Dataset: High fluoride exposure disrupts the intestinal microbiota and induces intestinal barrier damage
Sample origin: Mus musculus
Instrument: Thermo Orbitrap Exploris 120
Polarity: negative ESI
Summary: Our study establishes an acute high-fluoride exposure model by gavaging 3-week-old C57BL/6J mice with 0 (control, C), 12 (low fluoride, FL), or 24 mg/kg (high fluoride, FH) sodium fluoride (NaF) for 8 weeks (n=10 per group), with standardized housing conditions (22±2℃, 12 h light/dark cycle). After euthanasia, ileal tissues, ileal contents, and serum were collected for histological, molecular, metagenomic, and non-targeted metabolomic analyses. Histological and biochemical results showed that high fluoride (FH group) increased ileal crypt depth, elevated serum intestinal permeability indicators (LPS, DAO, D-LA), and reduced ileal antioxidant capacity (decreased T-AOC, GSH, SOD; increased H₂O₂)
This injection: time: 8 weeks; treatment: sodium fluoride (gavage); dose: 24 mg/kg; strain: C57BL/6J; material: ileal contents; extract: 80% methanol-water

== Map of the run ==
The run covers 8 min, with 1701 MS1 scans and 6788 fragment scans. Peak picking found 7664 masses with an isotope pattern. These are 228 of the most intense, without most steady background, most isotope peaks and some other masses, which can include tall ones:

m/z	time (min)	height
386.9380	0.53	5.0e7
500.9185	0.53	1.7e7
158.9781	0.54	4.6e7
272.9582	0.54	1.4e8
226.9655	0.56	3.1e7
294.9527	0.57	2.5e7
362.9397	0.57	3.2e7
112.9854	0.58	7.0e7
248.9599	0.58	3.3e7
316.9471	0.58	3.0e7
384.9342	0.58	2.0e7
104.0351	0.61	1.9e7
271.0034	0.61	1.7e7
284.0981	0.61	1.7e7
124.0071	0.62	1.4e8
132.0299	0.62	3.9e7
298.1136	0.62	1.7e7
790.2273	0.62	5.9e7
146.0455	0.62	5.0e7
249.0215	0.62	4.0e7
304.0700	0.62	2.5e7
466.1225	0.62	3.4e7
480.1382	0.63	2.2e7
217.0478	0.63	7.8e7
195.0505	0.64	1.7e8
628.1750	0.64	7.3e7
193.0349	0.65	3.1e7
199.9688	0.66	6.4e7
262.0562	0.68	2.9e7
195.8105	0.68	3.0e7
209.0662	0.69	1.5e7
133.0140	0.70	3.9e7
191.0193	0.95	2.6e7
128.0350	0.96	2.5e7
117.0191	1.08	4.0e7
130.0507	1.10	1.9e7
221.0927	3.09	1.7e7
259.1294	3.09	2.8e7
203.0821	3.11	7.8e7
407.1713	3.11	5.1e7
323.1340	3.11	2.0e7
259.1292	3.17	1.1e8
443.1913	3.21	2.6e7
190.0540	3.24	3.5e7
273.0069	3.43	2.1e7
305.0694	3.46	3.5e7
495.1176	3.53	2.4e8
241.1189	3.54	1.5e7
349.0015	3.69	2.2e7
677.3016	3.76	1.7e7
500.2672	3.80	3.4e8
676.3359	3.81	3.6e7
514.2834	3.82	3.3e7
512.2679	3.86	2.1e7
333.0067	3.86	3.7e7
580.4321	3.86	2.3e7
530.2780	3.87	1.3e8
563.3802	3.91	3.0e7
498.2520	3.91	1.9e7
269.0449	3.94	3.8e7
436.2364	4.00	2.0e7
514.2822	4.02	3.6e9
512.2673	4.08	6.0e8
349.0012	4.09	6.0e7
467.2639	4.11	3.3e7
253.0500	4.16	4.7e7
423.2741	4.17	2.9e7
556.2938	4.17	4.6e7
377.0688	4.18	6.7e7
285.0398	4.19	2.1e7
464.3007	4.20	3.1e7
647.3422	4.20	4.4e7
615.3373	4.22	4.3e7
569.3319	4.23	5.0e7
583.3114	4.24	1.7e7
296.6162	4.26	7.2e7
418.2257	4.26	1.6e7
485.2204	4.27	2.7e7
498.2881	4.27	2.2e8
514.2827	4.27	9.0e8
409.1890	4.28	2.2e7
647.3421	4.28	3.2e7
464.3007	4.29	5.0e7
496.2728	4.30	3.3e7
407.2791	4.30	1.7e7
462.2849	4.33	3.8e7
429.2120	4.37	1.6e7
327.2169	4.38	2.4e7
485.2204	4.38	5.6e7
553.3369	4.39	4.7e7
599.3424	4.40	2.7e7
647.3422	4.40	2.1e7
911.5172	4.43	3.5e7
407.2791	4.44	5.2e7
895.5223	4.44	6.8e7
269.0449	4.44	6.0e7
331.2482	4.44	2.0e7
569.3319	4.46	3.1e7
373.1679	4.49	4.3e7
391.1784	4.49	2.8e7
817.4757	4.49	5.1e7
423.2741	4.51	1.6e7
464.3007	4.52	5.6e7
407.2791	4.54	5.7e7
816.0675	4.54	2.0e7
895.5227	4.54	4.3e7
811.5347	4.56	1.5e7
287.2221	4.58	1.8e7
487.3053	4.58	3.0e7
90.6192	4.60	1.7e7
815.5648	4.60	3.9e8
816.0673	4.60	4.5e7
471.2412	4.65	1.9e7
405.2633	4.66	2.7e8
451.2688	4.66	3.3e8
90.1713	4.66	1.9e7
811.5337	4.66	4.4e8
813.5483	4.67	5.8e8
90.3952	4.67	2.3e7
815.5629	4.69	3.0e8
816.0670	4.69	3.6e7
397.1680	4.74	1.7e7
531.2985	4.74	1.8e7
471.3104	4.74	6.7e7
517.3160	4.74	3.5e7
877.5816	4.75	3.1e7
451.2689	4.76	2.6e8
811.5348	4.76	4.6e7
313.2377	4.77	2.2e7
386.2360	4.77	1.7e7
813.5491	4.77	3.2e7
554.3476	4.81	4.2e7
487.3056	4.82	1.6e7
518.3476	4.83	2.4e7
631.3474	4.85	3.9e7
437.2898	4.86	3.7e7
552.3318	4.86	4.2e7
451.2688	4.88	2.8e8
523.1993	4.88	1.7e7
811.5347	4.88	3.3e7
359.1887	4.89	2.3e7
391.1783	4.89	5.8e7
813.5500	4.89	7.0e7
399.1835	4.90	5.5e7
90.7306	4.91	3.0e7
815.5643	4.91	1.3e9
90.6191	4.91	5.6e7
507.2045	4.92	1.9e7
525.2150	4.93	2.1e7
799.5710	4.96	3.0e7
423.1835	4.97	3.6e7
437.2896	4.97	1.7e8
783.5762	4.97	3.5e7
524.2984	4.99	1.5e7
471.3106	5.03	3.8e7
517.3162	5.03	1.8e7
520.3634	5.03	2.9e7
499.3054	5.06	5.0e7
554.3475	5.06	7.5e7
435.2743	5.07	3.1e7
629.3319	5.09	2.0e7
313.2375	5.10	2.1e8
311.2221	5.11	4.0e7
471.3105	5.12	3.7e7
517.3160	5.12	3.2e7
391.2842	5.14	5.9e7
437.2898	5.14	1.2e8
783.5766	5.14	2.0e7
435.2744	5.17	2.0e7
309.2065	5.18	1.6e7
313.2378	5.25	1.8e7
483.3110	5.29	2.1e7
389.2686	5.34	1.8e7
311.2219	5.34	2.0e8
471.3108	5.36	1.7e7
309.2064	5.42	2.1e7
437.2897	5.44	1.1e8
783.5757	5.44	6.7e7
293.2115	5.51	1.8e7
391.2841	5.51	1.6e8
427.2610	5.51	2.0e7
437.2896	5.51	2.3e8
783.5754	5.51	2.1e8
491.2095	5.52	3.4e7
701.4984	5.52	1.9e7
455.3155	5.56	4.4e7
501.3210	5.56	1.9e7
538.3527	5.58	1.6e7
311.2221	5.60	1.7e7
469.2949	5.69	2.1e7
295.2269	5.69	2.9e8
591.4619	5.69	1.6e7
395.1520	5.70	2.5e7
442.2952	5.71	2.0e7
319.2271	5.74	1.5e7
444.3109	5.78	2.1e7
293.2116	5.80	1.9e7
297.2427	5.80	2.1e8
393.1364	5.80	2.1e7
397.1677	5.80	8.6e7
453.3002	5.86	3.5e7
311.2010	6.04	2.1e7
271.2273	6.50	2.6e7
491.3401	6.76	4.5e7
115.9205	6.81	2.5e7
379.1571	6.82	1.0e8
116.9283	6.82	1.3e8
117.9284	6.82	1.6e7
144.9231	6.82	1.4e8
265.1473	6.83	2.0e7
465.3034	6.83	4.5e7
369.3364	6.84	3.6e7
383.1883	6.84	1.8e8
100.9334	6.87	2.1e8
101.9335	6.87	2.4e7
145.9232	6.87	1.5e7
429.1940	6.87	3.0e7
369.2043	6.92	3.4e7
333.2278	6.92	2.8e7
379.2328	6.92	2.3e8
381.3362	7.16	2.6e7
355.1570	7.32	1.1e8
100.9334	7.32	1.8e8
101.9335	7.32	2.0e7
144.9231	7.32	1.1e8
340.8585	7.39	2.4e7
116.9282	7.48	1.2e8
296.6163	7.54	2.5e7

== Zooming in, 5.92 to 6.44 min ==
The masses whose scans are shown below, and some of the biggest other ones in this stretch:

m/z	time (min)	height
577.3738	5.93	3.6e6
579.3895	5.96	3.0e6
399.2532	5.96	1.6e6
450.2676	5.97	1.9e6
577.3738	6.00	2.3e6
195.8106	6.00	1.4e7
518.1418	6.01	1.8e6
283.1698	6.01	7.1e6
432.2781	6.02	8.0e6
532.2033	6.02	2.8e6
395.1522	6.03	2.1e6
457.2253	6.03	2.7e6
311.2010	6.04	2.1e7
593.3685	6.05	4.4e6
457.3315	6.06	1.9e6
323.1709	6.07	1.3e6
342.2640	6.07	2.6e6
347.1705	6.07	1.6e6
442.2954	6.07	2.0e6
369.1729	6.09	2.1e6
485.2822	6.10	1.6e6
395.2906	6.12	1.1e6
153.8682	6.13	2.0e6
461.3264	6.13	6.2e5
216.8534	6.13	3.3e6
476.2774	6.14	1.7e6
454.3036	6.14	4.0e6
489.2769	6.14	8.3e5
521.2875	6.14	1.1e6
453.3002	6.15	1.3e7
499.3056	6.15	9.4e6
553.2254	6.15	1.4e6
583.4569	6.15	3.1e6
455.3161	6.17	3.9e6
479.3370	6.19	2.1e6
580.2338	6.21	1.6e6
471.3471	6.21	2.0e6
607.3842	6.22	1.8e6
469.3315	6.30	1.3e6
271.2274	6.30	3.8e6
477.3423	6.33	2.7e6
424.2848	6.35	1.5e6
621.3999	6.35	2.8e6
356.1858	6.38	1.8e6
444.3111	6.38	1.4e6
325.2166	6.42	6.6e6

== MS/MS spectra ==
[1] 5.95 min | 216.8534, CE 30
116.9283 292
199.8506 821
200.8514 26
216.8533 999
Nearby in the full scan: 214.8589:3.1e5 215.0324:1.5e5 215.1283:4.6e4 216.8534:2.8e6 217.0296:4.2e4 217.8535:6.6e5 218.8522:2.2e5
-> Reads as inorganic or metal-containing ion.

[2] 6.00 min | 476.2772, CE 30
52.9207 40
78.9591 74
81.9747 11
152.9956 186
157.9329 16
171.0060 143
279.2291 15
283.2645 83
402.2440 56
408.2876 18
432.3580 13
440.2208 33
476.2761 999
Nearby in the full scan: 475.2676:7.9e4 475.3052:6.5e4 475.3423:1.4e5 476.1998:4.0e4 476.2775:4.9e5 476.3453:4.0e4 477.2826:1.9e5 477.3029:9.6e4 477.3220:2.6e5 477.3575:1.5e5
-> Composition C23H43NO7P-; not identified further.
Peak formulas, by exact mass: 78.9591 O3P- | 152.9956 C3H6O5P- | 171.0060 C3H8O6P- | 283.2645 C18H35O2- | 476.2761 C23H43NO7P- (precursor)

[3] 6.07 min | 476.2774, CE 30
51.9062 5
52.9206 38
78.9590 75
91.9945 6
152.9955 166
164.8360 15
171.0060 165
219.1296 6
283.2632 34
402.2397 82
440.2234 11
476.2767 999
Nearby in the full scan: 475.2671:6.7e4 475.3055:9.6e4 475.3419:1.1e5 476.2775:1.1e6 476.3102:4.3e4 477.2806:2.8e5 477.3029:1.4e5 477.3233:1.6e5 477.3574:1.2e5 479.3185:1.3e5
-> Composition C23H43NO7P-; not identified further.
Peak formulas, by exact mass: 78.9590 O3P- | 152.9955 C3H6O5P- | 171.0060 C3H8O6P- | 283.2632 C18H35O2- | 402.2397 C20H37NO5P- loss of C3H6O2 | 476.2767 C23H43NO7P- (precursor)

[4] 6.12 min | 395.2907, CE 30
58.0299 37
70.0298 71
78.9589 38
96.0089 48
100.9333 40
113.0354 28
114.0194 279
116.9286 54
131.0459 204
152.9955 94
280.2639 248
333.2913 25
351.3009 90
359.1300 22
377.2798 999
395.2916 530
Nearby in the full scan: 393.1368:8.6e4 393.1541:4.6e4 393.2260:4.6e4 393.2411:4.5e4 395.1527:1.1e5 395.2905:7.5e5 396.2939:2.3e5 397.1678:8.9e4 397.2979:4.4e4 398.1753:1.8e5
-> Composition C22H39N2O4-; not identified further.
Peak formulas, by exact mass: 70.0298 C3H4NO- | 96.0089 C4H2NO2- | 114.0194 C4H4NO3- | 131.0459 C4H7N2O3- | 280.2639 C18H34NO- | 351.3009 C21H39N2O2- loss of CO2 | 377.2798 C22H37N2O3- loss of H2O | 395.2916 C22H39N2O4- (precursor)

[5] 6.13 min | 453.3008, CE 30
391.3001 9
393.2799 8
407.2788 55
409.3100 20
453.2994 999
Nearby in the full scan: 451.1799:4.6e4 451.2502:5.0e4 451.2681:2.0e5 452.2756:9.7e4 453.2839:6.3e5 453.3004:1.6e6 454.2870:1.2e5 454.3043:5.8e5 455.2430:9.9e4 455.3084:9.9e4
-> Ion formula probably C29H41O4-.

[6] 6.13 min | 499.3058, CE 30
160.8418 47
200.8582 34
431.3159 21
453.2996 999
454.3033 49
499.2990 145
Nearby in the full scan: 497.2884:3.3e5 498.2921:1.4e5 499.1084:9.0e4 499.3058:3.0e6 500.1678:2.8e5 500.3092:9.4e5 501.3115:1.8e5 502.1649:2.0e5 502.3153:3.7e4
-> Ion formula probably C30H43O6-.
Peak formulas, by exact mass: 453.2996 C29H41O4- loss of CH2O2

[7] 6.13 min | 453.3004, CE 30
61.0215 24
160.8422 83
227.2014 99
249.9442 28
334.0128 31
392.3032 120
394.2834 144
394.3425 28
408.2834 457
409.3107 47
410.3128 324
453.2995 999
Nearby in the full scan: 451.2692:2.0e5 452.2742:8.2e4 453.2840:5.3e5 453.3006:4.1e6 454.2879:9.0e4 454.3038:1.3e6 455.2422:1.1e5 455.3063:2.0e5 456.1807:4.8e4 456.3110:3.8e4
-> Ion formula probably C29H41O4-. This scan alone may not settle the call. Some main peaks are unassigned, so the spectrum may be mixed.

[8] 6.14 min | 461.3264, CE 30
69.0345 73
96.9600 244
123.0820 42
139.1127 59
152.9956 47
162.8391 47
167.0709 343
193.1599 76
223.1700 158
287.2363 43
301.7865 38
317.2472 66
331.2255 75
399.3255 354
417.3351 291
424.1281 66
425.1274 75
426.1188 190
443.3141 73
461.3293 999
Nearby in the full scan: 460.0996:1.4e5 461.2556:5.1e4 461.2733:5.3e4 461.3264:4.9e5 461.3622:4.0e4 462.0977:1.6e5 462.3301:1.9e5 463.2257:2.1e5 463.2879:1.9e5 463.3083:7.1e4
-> Small ions: 139.1127 C9H15O-, 69.0345 C4H5O-.

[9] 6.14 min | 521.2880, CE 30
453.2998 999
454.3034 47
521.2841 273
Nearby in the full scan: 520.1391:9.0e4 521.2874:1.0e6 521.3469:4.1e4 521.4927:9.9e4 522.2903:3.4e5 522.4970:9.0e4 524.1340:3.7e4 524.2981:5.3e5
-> Elutes with scan 5, and the two masses fit one molecule, C29H42O4, as [M-H]- there and [M-H+HCOONa]- here. So this ion is probably C30H42NaO6-.
Peak formulas, by exact mass: 453.2998 C29H41O4- loss of CHNaO2 | 521.2841 C30H42NaO6- (precursor)

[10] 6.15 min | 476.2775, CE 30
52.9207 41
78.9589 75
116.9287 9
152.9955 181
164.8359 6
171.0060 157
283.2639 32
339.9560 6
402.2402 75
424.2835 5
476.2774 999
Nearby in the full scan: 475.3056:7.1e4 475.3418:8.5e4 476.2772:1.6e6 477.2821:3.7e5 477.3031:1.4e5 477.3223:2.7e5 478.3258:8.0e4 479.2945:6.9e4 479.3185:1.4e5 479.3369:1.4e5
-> Composition C23H43NO7P-; not identified further.
Peak formulas, by exact mass: 78.9589 O3P- | 152.9955 C3H6O5P- | 171.0060 C3H8O6P- | 283.2639 C18H35O2- | 402.2402 C20H37NO5P- loss of C3H6O2 | 476.2774 C23H43NO7P- (precursor)

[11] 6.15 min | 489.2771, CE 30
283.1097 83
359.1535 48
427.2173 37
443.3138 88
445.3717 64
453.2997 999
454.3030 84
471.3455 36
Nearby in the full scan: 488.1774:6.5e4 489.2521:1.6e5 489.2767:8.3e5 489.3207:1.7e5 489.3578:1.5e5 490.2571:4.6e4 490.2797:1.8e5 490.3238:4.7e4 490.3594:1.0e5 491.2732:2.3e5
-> Appears at about the same time as scan 5, and together they fit one molecule, C29H42O4, as [M-H]- there and [M+Cl]- here. That would make the ion C29H42ClO4-.
Peak formulas, by exact mass: 283.1097 C15H20ClO3- | 453.2997 C29H41O4- loss of HCl

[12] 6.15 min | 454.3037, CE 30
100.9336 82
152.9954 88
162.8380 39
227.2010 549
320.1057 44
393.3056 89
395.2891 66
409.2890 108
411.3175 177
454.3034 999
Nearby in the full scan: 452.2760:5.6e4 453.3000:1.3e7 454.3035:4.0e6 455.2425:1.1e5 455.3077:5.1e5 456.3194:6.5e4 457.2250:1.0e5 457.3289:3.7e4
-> Ion formula probably C29H41O4-. The selected precursor is its M+1 isotope peak.

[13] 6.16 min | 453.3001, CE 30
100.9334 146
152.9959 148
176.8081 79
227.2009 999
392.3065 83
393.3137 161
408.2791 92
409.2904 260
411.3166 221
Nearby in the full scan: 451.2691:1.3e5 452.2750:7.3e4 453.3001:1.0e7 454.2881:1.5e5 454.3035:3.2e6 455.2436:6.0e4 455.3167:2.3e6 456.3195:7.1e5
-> Appears at about the same time as scan 11, and together they fit one molecule, C29H42O4, as [M+Cl]- there and [M-H]- here. So this ion is probably C29H41O4-.
Peak formulas, by exact mass: 227.2009 C14H27O2-

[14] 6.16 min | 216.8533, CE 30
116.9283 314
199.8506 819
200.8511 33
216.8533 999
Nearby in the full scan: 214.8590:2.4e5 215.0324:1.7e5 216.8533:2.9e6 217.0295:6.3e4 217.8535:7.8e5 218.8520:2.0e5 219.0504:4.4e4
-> Reads as inorganic or metal-containing ion.

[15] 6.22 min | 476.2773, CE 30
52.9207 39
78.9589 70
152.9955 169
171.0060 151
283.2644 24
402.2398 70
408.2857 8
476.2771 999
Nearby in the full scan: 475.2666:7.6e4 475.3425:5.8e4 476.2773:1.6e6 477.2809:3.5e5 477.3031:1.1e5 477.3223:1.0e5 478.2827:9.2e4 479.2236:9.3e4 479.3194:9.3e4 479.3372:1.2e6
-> Composition C23H43NO7P-; not identified further.
Peak formulas, by exact mass: 78.9589 O3P- | 152.9955 C3H6O5P- | 171.0060 C3H8O6P- | 283.2644 C18H35O2- | 402.2398 C20H37NO5P- loss of C3H6O2 | 476.2771 C23H43NO7P- (precursor)

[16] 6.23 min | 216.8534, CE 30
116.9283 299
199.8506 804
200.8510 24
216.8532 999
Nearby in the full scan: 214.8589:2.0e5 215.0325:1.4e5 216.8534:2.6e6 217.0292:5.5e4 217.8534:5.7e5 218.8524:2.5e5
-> Reads as inorganic or metal-containing ion.

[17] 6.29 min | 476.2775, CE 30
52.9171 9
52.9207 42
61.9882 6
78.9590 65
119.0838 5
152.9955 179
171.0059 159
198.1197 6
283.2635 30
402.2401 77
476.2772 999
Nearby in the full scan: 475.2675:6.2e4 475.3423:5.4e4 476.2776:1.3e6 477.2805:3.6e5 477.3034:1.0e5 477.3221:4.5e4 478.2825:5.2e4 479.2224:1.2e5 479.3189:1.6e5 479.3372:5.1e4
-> Composition C23H43NO7P-; not identified further.
Peak formulas, by exact mass: 78.9590 O3P- | 152.9955 C3H6O5P- | 171.0059 C3H8O6P- | 283.2635 C18H35O2- | 402.2401 C20H37NO5P- loss of C3H6O2 | 476.2772 C23H43NO7P- (precursor)

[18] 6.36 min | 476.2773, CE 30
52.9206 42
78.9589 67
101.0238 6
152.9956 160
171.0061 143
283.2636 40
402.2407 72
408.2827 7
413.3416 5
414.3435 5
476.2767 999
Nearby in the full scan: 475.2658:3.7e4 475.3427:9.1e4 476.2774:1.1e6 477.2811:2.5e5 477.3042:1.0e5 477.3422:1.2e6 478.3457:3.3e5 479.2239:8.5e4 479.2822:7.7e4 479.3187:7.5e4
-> Composition C23H43NO7P-; not identified further.
Peak formulas, by exact mass: 78.9589 O3P- | 152.9956 C3H6O5P- | 171.0061 C3H8O6P- | 283.2636 C18H35O2- | 402.2407 C20H37NO5P- loss of C3H6O2 | 476.2767 C23H43NO7P- (precursor)

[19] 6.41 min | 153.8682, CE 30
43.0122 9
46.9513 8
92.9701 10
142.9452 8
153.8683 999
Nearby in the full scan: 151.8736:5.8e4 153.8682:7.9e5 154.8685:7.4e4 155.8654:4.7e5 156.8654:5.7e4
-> Reads as inorganic or metal-containing ion.

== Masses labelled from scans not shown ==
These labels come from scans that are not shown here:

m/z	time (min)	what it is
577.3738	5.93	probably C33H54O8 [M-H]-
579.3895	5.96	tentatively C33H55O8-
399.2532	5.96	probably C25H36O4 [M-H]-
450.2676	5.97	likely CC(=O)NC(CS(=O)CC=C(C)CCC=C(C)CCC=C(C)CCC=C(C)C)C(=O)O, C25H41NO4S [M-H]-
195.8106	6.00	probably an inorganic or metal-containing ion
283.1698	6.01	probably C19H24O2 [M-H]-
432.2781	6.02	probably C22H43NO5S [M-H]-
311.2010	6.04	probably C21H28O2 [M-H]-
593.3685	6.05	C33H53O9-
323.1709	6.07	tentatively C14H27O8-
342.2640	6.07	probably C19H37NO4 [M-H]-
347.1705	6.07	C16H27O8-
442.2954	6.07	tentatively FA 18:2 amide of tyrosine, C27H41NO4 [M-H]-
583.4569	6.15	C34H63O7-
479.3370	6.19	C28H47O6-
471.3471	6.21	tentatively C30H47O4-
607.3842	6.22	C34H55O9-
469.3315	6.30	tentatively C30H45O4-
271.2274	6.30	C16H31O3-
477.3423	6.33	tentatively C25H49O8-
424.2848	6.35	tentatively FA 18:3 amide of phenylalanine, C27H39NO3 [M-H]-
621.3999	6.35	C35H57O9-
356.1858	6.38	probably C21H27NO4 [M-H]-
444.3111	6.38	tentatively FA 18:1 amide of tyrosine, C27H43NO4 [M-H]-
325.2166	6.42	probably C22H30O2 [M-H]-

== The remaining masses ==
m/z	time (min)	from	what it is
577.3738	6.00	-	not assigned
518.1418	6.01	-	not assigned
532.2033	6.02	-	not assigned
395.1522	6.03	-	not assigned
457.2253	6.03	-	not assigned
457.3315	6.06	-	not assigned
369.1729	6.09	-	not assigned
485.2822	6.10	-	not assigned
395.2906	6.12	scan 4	C22H39N2O4-
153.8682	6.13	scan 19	probably an inorganic or metal-containing ion
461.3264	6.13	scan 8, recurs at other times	not assigned (perhaps background, or a peak's tail)
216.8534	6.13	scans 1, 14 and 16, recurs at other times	probably an inorganic or metal-containing ion (perhaps background, or a peak's tail)
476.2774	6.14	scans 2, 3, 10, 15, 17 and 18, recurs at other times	C23H43NO7P- (perhaps background, or a peak's tail)
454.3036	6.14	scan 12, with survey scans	probably an isotope peak of 453.3002
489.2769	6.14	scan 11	probably C29H42O4 [M+Cl]-
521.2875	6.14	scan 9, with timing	probably [M-H+HCOONa]- of the molecule that gives 489.2769 (C29H42O4)
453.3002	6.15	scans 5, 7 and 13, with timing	probably [M-H]- of the molecule that gives 489.2769 (C29H42O4)
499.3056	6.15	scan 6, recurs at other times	tentatively C30H43O6- (perhaps background, or a peak's tail)
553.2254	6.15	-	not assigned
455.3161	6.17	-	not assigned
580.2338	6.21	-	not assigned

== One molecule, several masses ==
- At 6.14 min, 3 masses probably come from one molecule, C29H42O4: 489.2769 [M+Cl]-, 453.3002 [M-H]- and 521.2875 [M-H+HCOONa]-.